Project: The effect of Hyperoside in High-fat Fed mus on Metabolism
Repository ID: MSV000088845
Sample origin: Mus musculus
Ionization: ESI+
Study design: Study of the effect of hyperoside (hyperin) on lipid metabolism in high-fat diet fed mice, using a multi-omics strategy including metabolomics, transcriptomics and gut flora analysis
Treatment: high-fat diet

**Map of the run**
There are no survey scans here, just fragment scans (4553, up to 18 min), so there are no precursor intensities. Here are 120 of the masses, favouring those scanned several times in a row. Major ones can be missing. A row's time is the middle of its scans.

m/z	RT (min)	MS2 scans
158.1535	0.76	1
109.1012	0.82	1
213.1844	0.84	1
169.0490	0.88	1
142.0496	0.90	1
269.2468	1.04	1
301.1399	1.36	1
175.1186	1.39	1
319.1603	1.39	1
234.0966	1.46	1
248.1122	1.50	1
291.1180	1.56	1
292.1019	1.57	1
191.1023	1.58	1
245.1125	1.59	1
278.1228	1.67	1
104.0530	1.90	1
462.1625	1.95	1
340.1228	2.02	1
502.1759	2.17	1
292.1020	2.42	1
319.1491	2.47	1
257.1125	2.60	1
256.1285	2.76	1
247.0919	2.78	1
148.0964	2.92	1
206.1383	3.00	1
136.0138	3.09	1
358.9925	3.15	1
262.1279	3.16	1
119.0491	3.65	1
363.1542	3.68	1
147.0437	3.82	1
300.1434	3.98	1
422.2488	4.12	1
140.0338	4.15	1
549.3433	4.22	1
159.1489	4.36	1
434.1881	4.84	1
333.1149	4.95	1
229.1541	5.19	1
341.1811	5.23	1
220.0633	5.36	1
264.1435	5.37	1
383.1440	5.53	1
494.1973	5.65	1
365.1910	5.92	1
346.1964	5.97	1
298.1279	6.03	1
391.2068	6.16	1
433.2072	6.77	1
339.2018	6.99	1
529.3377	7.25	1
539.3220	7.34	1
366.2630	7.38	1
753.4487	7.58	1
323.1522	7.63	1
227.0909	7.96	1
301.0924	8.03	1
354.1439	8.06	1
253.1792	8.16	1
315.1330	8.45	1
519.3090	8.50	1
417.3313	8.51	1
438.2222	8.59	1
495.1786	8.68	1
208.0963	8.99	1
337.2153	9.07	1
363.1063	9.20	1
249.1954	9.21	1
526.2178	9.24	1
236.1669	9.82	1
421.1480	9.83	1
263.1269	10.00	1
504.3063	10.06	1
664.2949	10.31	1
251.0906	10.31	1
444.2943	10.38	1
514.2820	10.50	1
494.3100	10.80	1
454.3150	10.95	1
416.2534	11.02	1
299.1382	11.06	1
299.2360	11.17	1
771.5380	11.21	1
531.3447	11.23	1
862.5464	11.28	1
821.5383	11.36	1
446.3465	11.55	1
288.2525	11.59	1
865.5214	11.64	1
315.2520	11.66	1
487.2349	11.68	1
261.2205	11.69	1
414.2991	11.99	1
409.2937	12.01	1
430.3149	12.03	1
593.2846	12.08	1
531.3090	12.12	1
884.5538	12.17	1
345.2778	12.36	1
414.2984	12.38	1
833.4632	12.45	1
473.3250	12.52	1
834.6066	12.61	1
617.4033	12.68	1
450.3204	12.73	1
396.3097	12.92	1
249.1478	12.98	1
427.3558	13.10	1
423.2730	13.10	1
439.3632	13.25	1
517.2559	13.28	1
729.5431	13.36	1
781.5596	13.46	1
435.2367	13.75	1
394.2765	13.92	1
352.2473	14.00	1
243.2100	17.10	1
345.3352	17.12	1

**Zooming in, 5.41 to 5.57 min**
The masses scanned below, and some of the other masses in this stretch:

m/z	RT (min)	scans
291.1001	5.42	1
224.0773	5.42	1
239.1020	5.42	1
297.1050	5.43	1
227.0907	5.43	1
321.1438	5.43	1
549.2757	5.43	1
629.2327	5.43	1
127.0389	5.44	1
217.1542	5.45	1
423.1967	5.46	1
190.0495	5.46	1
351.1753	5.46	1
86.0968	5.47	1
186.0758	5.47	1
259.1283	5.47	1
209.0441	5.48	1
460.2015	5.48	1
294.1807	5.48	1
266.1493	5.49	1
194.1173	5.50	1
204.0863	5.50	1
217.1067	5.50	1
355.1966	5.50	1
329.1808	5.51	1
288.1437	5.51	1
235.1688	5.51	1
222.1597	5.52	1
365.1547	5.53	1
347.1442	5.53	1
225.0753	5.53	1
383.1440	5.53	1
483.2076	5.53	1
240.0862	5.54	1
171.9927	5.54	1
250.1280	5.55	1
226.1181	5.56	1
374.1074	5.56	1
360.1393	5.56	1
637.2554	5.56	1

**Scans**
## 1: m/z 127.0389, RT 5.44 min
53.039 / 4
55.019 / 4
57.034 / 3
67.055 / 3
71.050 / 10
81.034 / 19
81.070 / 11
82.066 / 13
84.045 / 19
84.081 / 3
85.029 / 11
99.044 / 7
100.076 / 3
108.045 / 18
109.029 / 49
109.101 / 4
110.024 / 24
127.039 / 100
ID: The ion is C6H7O3+.
Peak assignments:
m/z 127.039 precursor
m/z 109.029 C6H5O2+ (loss of H2O)
m/z 99.044 C5H7O2+ (loss of CO)
m/z 85.029 C4H5O2+ (loss of C2H2O)
m/z 81.034 C5H5O+ (loss of CH2O2)
m/z 71.050 C4H7O+ (loss of C2O2)
m/z 57.034 C3H5O+ (loss of C3H2O2)
m/z 55.019 C3H3O+ (loss of C3H4O2)
m/z 53.039 C4H5+ (loss of C2H2O3)

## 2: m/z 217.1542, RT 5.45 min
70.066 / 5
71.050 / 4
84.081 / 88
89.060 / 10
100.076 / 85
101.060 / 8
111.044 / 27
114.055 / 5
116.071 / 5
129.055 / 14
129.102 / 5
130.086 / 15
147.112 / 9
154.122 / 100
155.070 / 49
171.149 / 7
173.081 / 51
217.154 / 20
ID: C10H21N2O3+; most likely C10H20N2O3 as [M+H]+. No structure assigned.
Peak assignments:
m/z 217.154 precursor
m/z 171.149 C9H19N2O+ (loss of CH2O2)
m/z 154.122 C9H16NO+ (loss of CH5NO2)
m/z 147.112 C6H15N2O2+ (loss of C4H6O)
m/z 130.086 C6H12NO2+ (loss of C4H9NO)
m/z 129.102 C6H13N2O+ (loss of C4H8O2)
m/z 129.055 C6H9O3+ (loss of C4H12N2)
m/z 116.071 C5H10NO2+
m/z 114.055 C5H8NO2+
m/z 111.044 C6H7O2+
m/z 101.060 C5H9O2+
m/z 100.076 C5H10NO+
m/z 89.060 C4H9O2+
m/z 84.081 C5H10N+
m/z 71.050 C4H7O+
m/z 70.066 C4H8N+
Chance of each structure for C10H20N2O3 [M+H]+:
Lys-C4:0, CCCC(=O)NC(CCCCN)C(=O)O (0.06)
C4:0 N-Acyl Lysine, CCCC(=O)NCCCCC(N)C(=O)O (0.05)
something else (0.89)

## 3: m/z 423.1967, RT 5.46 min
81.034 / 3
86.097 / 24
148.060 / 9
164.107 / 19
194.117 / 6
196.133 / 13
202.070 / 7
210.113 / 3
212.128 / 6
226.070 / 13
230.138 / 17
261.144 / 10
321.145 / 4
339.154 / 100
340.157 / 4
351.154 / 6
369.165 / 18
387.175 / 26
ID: C17H31N2O10+; most likely C17H30N2O10 as [M+H]+. No structure assigned. Likely class: Carboxylic acids and derivatives.
Peak assignments:
m/z 387.175 C17H27N2O8+ (loss of 2 H2O)
m/z 369.165 C17H25N2O7+ (loss of 3 H2O)
m/z 351.154 C17H23N2O6+
m/z 339.154 C16H23N2O6+
m/z 321.145 C16H21N2O5+
m/z 261.144 C11H21N2O5+
m/z 230.138 C11H20NO4+
m/z 226.070 C10H12NO5+
m/z 212.128 C11H18NO3+
m/z 202.070 C8H12NO5+
m/z 196.133 C11H18NO2+
m/z 194.117 C11H16NO2+
m/z 164.107 C10H14NO+
m/z 148.060 C5H10NO4+
m/z 86.097 C5H12N+
Chance of each structure for C17H30N2O10 [M+H]+:
N-Fructosyl isoleucylglutamate, CCC(C)C(NCC1(O)OCC(O)C(O)C1O)C(=O)NC(CCC(=O)O)C(=O)O (0.14)
CC(C)CC(NCC(=O)C(O)C(O)C(O)CO)C(=O)NC(CCC(=O)O)C(=O)O (in silico) (0.10)
something else (0.76)

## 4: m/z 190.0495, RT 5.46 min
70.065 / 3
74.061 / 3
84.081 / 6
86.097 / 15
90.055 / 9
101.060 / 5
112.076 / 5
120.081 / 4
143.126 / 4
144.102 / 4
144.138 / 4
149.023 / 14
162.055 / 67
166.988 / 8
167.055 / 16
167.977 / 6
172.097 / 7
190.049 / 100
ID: Tentatively Kynurenic acid, O=C(O)c1cc(=O)c2ccccc2[nH]1 (C10H7NO3, [M+H]+).
Peak assignments:
m/z 190.049 precursor
m/z 162.055 C9H8NO2+ (loss of CO)
m/z 149.023 C8H5O3+ (loss of C2H3N)
Chance of each structure for C10H7NO3 [M+H]+:
Kynurenic acid, O=C(O)c1cc(=O)c2ccccc2[nH]1 (0.56)
(8-hydroxyquinolin-2-yl) formate, O=COc1ccc2cccc(O)c2n1 (0.06)
8-amino-4-hydroxynaphthalene-1,2-dione, Nc1cccc2c1C(=O)C(=O)C=C2O (0.05)
something else (0.33)

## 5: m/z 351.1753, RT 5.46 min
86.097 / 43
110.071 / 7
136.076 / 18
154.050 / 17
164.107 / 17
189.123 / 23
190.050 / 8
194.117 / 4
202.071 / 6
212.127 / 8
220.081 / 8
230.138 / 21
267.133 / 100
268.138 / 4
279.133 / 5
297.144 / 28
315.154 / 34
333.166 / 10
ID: C14H27N2O8+; most likely C14H26N2O8 as [M+H]+. No structure assigned. Likely class: Carboxylic acids and derivatives.
Peak assignments:
m/z 333.166 C14H25N2O7+ (loss of H2O)
m/z 315.154 C14H23N2O6+ (loss of 2 H2O)
m/z 297.144 C14H21N2O5+ (loss of 3 H2O)
m/z 279.133 C14H19N2O4+
m/z 267.133 C13H19N2O4+
m/z 230.138 C11H20NO4+
m/z 220.081 C8H14NO6+
m/z 212.127 C11H18NO3+
m/z 202.071 C8H12NO5+
m/z 194.117 C11H16NO2+
m/z 190.050 C10H8NO3+
m/z 189.123 C8H17N2O3+
m/z 164.107 C10H14NO+
m/z 154.050 C7H8NO3+
m/z 136.076 C8H10NO+
m/z 86.097 C5H12N+
Chance of each structure for C14H26N2O8 [M+H]+:
CC(C)CC(NCC(=O)C(O)C(O)C(O)CO)C(=O)NCC(=O)O (in silico) (0.10)
CC(C)CC(NC(C=O)C(O)C(O)C(O)CO)C(=O)NCC(=O)O (in silico) (0.03)
something else (0.87)

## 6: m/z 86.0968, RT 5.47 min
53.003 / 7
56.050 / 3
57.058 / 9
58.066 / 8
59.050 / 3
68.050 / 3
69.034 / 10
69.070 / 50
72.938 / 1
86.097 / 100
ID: Mass differences fit NH3 to 69.070, C2H4 to 58.066.

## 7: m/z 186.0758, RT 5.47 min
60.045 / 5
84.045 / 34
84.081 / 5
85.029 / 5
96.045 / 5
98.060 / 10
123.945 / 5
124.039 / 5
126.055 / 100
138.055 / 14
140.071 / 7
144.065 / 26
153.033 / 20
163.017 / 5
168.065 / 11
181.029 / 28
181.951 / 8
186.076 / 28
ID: The ion is C8H12NO4+.
Peak assignments:
m/z 186.076 precursor
m/z 168.065 C8H10NO3+ (loss of H2O)
m/z 144.065 C6H10NO3+ (loss of C2H2O)
m/z 140.071 C7H10NO2+ (loss of CH2O2)
m/z 138.055 C7H8NO2+ (loss of CH4O2)
m/z 126.055 C6H8NO2+ (loss of C2H4O2)
m/z 124.039 C6H6NO2+ (loss of C2H6O2)
m/z 98.060 C5H8NO+ (loss of C3H4O3)
m/z 96.045 C5H6NO+ (loss of C3H6O3)
m/z 85.029 C4H5O2+
m/z 84.081 C5H10N+
m/z 84.045 C4H6NO+
m/z 60.045 C2H6NO+

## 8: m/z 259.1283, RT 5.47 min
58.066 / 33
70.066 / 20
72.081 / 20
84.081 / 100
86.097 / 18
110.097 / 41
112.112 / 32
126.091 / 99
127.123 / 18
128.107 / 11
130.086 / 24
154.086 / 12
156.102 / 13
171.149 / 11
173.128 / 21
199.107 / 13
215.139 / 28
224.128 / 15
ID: C11H19N2O5+; most likely C11H18N2O5 as [M+H]+. No structure assigned. Likely class: Carboxylic acids and derivatives.
Peak assignments:
m/z 215.139 C10H19N2O3+ (loss of CO2)
m/z 199.107 C9H15N2O3+ (loss of C2H4O2)
m/z 173.128 C8H17N2O2+ (loss of C3H2O3)
m/z 171.149 C9H19N2O+ (loss of C2O4)
m/z 156.102 C8H14NO2+
m/z 154.086 C8H12NO2+
m/z 130.086 C6H12NO2+
m/z 128.107 C7H14NO+
m/z 127.123 C7H15N2+
m/z 126.091 C7H12NO+
m/z 112.112 C7H14N+
m/z 110.097 C7H12N+
m/z 86.097 C5H12N+
m/z 84.081 C5H10N+
m/z 72.081 C4H10N+
m/z 70.066 C4H8N+
m/z 58.066 C3H8N+

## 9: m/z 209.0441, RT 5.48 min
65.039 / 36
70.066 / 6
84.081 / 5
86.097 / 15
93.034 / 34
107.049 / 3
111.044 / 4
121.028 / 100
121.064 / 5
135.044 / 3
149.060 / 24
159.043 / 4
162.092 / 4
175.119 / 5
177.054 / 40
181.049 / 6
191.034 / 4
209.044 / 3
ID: By mass alone: 121.064 C8H9O+, 93.034 C6H5O+.

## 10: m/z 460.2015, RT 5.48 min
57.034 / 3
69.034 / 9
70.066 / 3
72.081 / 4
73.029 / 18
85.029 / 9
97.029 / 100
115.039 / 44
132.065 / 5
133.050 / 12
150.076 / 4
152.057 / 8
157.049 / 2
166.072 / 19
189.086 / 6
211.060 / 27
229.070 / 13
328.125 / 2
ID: C17H34NO13+; most likely C17H30O13 as [M+NH4]+. No structure assigned. Likely class: Organooxygen compounds.
Peak assignments:
m/z 229.070 C10H13O6+
m/z 211.060 C10H11O5+
m/z 133.050 C5H9O4+
m/z 115.039 C5H7O3+
m/z 97.029 C5H5O2+
m/z 85.029 C4H5O2+
m/z 73.029 C3H5O2+
m/z 69.034 C4H5O+
Chance of each structure for C17H30O13 [M+NH4]+:
CC1OC(COC2OC(COC3OC(CO)C(O)C(O)C3O)C(O)C2O)C(O)C1O (0.10)
COCC1OC(OCC2OC(O)C(O)C2OC2OC(COC)C(O)C2O)C(O)C1O (0.07)
COC1C(CO)OC(OCC2OC(O)C(O)C2OC2OC(CO)C(OC)C2O)C1O (0.06)
COC1COC(OC)C(OC2OC(CO)C(O)C2O)C1OC1OC(CO)C(O)C1O (0.06)
COC1OCC(O)C(O)C1OC1OC(C)C(OC2OCC(O)C(O)C2O)C(O)C1O (0.04)
something else (0.67)

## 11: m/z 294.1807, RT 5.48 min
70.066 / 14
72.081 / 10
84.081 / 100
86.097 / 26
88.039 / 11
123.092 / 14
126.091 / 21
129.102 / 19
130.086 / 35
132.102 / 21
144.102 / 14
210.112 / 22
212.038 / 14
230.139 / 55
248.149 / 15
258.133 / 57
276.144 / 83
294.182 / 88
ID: Tentatively Lysylphenylalanine, NCCCCC(N)C(=O)NC(Cc1ccccc1)C(=O)O or a related isomer (C15H23N3O3, [M+H]+).
Peak assignments:
m/z 294.182 precursor
m/z 210.112 C11H16NO3+ (loss of C4H8N2)
m/z 144.102 C7H14NO2+
m/z 132.102 C6H14NO2+
m/z 130.086 C6H12NO2+
m/z 129.102 C6H13N2O+
m/z 126.091 C7H12NO+
m/z 123.092 C7H11N2+
m/z 88.039 C3H6NO2+
m/z 86.097 C5H12N+
m/z 84.081 C5H10N+
m/z 72.081 C4H10N+
m/z 70.066 C4H8N+

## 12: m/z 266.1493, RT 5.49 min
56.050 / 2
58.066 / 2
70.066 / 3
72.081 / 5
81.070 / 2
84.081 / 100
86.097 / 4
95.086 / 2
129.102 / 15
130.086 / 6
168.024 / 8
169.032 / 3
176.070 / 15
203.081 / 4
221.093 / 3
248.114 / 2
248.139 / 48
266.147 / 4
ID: Best ion formula, uncertain: C13H20N3O3+.
Peak assignments:
m/z 266.147 precursor
m/z 248.139 C13H18N3O2+ (loss of H2O)
m/z 176.070 C10H10NO2+ (loss of C3H10N2O)
m/z 130.086 C6H12NO2+
m/z 129.102 C6H13N2O+
m/z 84.081 C5H10N+
m/z 72.081 C4H10N+

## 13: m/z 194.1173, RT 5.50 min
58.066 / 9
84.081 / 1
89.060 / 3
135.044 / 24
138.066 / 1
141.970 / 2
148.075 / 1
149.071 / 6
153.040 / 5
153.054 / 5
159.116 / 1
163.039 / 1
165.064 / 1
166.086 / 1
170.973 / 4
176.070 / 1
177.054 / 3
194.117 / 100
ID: The ion is C11H16NO2+. May be an in-source fragment.
Peak assignments:
m/z 194.117 precursor
m/z 166.086 C9H12NO2+ (loss of C2H4)
m/z 148.075 C9H10NO+ (loss of C2H6O)
m/z 135.044 C8H7O2+ (loss of C3H9N)
m/z 84.081 C5H10N+
m/z 58.066 C3H8N+

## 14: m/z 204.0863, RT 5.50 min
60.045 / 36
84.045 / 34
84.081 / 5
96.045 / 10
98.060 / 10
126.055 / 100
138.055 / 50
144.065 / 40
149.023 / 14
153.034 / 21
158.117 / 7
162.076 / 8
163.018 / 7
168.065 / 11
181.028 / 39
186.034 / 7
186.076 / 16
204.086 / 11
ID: The ion is C8H14NO5+.
Peak assignments:
m/z 204.086 precursor
m/z 186.076 C8H12NO4+ (loss of H2O)
m/z 168.065 C8H10NO3+ (loss of 2 H2O)
m/z 162.076 C6H12NO4+ (loss of C2H2O)
m/z 144.065 C6H10NO3+ (loss of C2H4O2)
m/z 138.055 C7H8NO2+
m/z 126.055 C6H8NO2+ (loss of C2H6O3)
m/z 98.060 C5H8NO+
m/z 96.045 C5H6NO+
m/z 84.081 C5H10N+
m/z 84.045 C4H6NO+
m/z 60.045 C2H6NO+

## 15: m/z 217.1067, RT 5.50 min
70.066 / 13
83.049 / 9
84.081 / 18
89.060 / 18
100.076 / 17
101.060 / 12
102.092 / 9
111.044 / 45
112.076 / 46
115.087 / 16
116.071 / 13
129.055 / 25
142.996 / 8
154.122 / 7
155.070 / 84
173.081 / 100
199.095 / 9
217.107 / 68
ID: By mass alone: 173.081 C8H13O4+, 155.070 C8H11O3+, 154.122 C9H16NO+, 129.055 C6H9O3+, 115.087 C5H11N2O+, 112.076 C6H10NO+, 111.044 C6H7O2+, 101.060 C5H9O2+, 100.076 C5H10NO+, 89.060 C4H9O2+, 84.081 C5H10N+, 83.049 C5H7O+, 70.066 C4H8N+. Commonly read as 89.060 (polyethylene glycol unit), 84.081 (lysine or pipecolate immonium), though other structures fit.

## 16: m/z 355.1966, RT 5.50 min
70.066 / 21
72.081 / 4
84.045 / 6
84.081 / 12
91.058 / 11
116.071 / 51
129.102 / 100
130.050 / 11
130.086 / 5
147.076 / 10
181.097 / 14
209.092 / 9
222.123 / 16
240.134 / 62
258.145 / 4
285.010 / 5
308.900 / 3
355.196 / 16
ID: C16H27N4O5+; most likely C16H26N4O5 as [M+H]+. No structure assigned.
Peak assignments:
m/z 355.196 precursor
m/z 258.145 C11H20N3O4+ (loss of C5H7NO)
m/z 240.134 C11H18N3O3+
m/z 222.123 C11H16N3O2+
m/z 209.092 C10H13N2O3+
m/z 181.097 C9H13N2O2+
m/z 147.076 C5H11N2O3+
m/z 130.086 C6H12NO2+
m/z 130.050 C5H8NO3+
m/z 129.102 C6H13N2O+
m/z 116.071 C5H10NO2+
m/z 84.081 C5H10N+
m/z 84.045 C4H6NO+
m/z 72.081 C4H10N+
m/z 70.066 C4H8N+
Chance of each structure for C16H26N4O5 [M+H]+:
NCCCCC(NC(=O)C1CCC(=O)N1)C(=O)N1CCCC1C(=O)O (in silico) (0.21)
something else (0.79)

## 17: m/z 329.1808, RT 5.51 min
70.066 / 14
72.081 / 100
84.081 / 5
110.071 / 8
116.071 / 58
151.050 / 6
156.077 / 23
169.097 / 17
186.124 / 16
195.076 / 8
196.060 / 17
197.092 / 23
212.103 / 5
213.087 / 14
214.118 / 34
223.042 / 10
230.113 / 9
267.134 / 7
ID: Tentatively Val-Asn-Pro, CC(C)C(N)C(=O)NC(CC(N)=O)C(=O)N1CCCC1C(=O)O or a related isomer (C14H24N4O5, [M+H]+).
Peak assignments:
m/z 267.134 C13H19N2O4+ (loss of CH6N2O)
m/z 230.113 C9H16N3O4+ (loss of C5H9NO)
m/z 214.118 C9H16N3O3+
m/z 213.087 C9H13N2O4+
m/z 212.103 C9H14N3O3+
m/z 197.092 C9H13N2O3+
m/z 196.060 C9H10NO4+
m/z 195.076 C9H11N2O3+
m/z 186.124 C8H16N3O2+
m/z 169.097 C8H13N2O2+
m/z 156.077 C6H10N3O2+
m/z 151.050 C7H7N2O2+
m/z 116.071 C5H10NO2+
m/z 110.071 C5H8N3+
m/z 84.081 C5H10N+
m/z 72.081 C4H10N+
m/z 70.066 C4H8N+

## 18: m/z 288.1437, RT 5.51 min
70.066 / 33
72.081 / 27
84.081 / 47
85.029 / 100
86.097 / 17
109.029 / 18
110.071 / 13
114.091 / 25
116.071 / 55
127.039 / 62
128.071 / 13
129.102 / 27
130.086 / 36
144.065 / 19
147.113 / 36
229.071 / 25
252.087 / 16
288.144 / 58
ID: The ion is C13H22NO6+.
Peak assignments:
m/z 288.144 precursor
m/z 229.071 C10H13O6+ (loss of C3H9N)
m/z 144.065 C6H10NO3+
m/z 130.086 C6H12NO2+
m/z 128.071 C6H10NO2+
m/z 127.039 C6H7O3+
m/z 116.071 C5H10NO2+
m/z 114.091 C6H12NO+
m/z 109.029 C6H5O2+
m/z 86.097 C5H12N+
m/z 85.029 C4H5O2+
m/z 84.081 C5H10N+
m/z 72.081 C4H10N+
m/z 70.066 C4H8N+

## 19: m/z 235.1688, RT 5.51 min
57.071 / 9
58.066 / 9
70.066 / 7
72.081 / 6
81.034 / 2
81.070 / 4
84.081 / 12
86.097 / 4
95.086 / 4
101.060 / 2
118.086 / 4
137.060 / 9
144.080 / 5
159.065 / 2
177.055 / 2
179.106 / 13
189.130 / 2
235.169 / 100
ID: Mass differences fit C4H8 to 179.106. By mass alone: 137.060 C8H9O2+, 101.060 C5H9O2+, 95.086 C7H11+, 86.097 C5H12N+, 81.070 C6H9+, 81.034 C5H5O+, 72.081 C4H10N+. Commonly read as 86.097 (leucine or isoleucine immonium), though other structures fit.

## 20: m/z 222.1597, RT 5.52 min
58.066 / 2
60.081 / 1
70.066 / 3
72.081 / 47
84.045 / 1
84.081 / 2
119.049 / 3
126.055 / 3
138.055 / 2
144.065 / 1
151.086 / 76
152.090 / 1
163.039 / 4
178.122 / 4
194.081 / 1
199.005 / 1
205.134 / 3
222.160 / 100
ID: C12H20N3O+; most likely C12H19N3O as [M+H]+. No structure assigned.
Peak assignments:
m/z 222.160 precursor
m/z 178.122 C11H16NO+ (loss of CH4N2)
m/z 151.086 C8H11N2O+ (loss of C4H9N)
m/z 72.081 C4H10N+

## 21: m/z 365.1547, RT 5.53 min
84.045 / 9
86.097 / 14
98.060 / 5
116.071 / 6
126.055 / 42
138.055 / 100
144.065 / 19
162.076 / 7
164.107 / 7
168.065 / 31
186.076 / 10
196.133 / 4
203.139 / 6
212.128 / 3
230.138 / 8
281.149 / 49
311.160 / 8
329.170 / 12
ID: C14H25N2O9+; most likely C14H24N2O9 as [M+H]+. No structure assigned.
Peak assignments:
m/z 230.138 C11H20NO4+
m/z 203.139 C9H19N2O3+
m/z 196.133 C11H18NO2+
m/z 186.076 C8H12NO4+
m/z 168.065 C8H10NO3+
m/z 164.107 C10H14NO+
m/z 162.076 C6H12NO4+
m/z 144.065 C6H10NO3+
m/z 138.055 C7H8NO2+
m/z 126.055 C6H8NO2+
m/z 116.071 C5H10NO2+
m/z 98.060 C5H8NO+
m/z 86.097 C5H12N+
m/z 84.045 C4H6NO+

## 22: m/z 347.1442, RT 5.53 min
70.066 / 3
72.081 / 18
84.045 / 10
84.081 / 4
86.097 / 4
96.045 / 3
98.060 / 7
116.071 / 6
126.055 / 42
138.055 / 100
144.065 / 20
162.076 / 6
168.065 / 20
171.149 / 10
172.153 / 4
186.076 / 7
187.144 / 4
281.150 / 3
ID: Elutes with scan 21, and together they fit one molecule, C14H24N2O9, as [M+H]+ there and [M+H-H2O]+ here. [M+H-H2O]+ of C14H24N2O9; probably (NAM)-A, CC(=O)NC1C(O)OC(CO)C(O)C1OC(C)C(=O)NC(C)C(=O)O or a near isomer.
Peak assignments:
m/z 186.076 C8H12NO4+
m/z 171.149 C9H19N2O+
m/z 168.065 C8H10NO3+
m/z 162.076 C6H12NO4+
m/z 144.065 C6H10NO3+
m/z 138.055 C7H8NO2+
m/z 126.055 C6H8NO2+
m/z 116.071 C5H10NO2+
m/z 98.060 C5H8NO+
m/z 86.097 C5H12N+
m/z 84.045 C4H6NO+
m/z 72.081 C4H10N+
Chance of each structure for C14H24N2O9 [M+H-H2O]+:
(NAM)-A, CC(=O)NC1C(O)OC(CO)C(O)C1OC(C)C(=O)NC(C)C(=O)O (0.50)
something else (0.50)

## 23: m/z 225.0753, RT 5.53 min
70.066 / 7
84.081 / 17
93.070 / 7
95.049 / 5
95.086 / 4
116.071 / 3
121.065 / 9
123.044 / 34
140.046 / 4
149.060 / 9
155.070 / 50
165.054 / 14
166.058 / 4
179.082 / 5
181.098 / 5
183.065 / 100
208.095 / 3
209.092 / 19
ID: Formula only (level 4): C11H12O5, [M+H]+.
Peak assignments:
m/z 183.065 C9H11O4+ (loss of C2H2O)
m/z 165.054 C9H9O3+ (loss of C2H4O2)
m/z 155.070 C8H11O3+ (loss of C3H2O2)
m/z 149.060 C9H9O2+ (loss of C2H4O3)
m/z 123.044 C7H7O2+
m/z 121.065 C8H9O+
m/z 95.049 C6H7O+
m/z 93.070 C7H9+

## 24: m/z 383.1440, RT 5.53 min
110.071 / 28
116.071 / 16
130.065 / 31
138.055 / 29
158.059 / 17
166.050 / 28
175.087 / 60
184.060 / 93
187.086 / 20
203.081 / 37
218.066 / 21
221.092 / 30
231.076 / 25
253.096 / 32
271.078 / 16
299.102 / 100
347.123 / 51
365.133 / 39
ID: C17H23N2O8+; most likely C17H22N2O8 as [M+H]+. No structure assigned.
Peak assignments:
m/z 365.133 C17H21N2O7+ (loss of H2O)
m/z 347.123 C17H19N2O6+ (loss of 2 H2O)
m/z 299.102 C16H15N2O4+
m/z 253.096 C15H13N2O2+
m/z 231.076 C12H11N2O3+
m/z 221.092 C11H13N2O3+
m/z 218.066 C8H12NO6+
m/z 203.081 C11H11N2O2+
m/z 187.086 C11H11N2O+
m/z 184.060 C8H10NO4+
m/z 175.087 C10H11N2O+
m/z 166.050 C8H8NO3+
m/z 158.059 C10H8NO+
m/z 138.055 C7H8NO2+
m/z 130.065 C9H8N+
m/z 116.071 C5H10NO2+

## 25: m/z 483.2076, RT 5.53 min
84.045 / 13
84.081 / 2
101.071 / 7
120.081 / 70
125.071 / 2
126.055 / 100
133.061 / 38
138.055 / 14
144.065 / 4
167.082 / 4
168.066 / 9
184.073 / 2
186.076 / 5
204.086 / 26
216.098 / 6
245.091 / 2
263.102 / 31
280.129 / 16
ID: Mass differences fit C8H13NO5 to 280.129. By mass alone: 168.066 C8H10NO3+, 138.055 C7H8NO2+, 126.055 C6H8NO2+, 120.081 C8H10N+, 101.071 C4H9N2O+, 84.045 C4H6NO+. Commonly read as 120.081 (phenylalanine immonium), though other structures fit. Tentative formulas, best first: C21H31N4O9+, score 0.28.

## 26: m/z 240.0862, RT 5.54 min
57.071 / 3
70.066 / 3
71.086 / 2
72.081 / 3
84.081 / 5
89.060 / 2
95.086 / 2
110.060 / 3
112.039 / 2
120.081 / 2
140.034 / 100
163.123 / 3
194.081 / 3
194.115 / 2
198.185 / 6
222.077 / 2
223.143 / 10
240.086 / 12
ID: C11H14NO5+; most likely C11H13NO5 as [M+H]+. No structure assigned.
Peak assignments:
m/z 240.086 precursor
m/z 140.034 C6H6NO3+
m/z 84.081 C5H10N+

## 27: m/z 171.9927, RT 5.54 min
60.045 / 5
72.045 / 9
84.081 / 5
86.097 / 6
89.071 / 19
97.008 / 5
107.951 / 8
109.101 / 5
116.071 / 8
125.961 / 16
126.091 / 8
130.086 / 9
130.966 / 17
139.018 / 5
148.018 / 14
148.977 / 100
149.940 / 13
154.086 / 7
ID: Unassigned.

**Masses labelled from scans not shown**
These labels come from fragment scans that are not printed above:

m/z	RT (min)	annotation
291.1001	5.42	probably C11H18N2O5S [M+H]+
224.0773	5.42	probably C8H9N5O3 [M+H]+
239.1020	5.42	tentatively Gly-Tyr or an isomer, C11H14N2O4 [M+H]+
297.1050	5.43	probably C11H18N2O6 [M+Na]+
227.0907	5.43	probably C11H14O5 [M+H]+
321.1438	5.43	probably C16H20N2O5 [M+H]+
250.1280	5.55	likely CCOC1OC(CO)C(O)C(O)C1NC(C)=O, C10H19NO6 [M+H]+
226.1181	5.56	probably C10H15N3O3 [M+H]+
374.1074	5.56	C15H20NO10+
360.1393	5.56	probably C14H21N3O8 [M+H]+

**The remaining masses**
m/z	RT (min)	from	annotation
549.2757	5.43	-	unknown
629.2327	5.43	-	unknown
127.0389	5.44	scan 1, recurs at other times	C6H7O3+ (perhaps background, or a peak's tail)
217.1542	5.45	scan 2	probably C10H20N2O3 [M+H]+
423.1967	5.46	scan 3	probably C17H30N2O10 [M+H]+
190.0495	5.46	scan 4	tentatively Kynurenic acid, C10H7NO3 [M+H]+
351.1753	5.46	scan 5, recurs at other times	probably C14H26N2O8 [M+H]+ (perhaps background, or a peak's tail)
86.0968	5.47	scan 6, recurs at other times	unknown (perhaps background, or a peak's tail)
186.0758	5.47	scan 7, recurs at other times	C8H12NO4+ (perhaps background, or a peak's tail)
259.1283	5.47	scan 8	probably C11H18N2O5 [M+H]+
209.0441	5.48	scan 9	unknown
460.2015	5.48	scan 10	probably C17H30O13 [M+NH4]+
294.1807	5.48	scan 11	tentatively Lysylphenylalanine or an isomer, C15H23N3O3 [M+H]+
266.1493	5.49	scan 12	tentatively C13H20N3O3+
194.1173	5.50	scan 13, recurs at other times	C11H16NO2+ (perhaps background, or a peak's tail)
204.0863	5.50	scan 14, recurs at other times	C8H14NO5+ (perhaps background, or a peak's tail)
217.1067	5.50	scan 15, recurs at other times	unknown (perhaps background, or a peak's tail)
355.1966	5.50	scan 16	probably C16H26N4O5 [M+H]+
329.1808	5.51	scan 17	tentatively Val-Asn-Pro or an isomer, C14H24N4O5 [M+H]+
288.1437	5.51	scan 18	C13H22NO6+
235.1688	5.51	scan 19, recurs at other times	unknown (perhaps background, or a peak's tail)
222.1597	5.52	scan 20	probably C12H19N3O [M+H]+
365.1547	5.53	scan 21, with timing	probably [M+H]+ of the molecule that gives 347.1442 (likely (NAM)-A or an isomer)
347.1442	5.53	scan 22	likely (NAM)-A or an isomer, C14H24N2O9 [M+H-H2O]+
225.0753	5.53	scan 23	probably C11H12O5 [M+H]+
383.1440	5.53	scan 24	probably C17H22N2O8 [M+H]+
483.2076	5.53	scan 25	unknown
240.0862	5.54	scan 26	probably C11H13NO5 [M+H]+
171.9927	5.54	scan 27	unknown
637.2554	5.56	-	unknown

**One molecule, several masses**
- At 5.53 min, 2 masses probably come from one molecule, likely (NAM)-A or an isomer (C14H24N2O9): 347.1442 [M+H-H2O]+ and 365.1547 [M+H]+.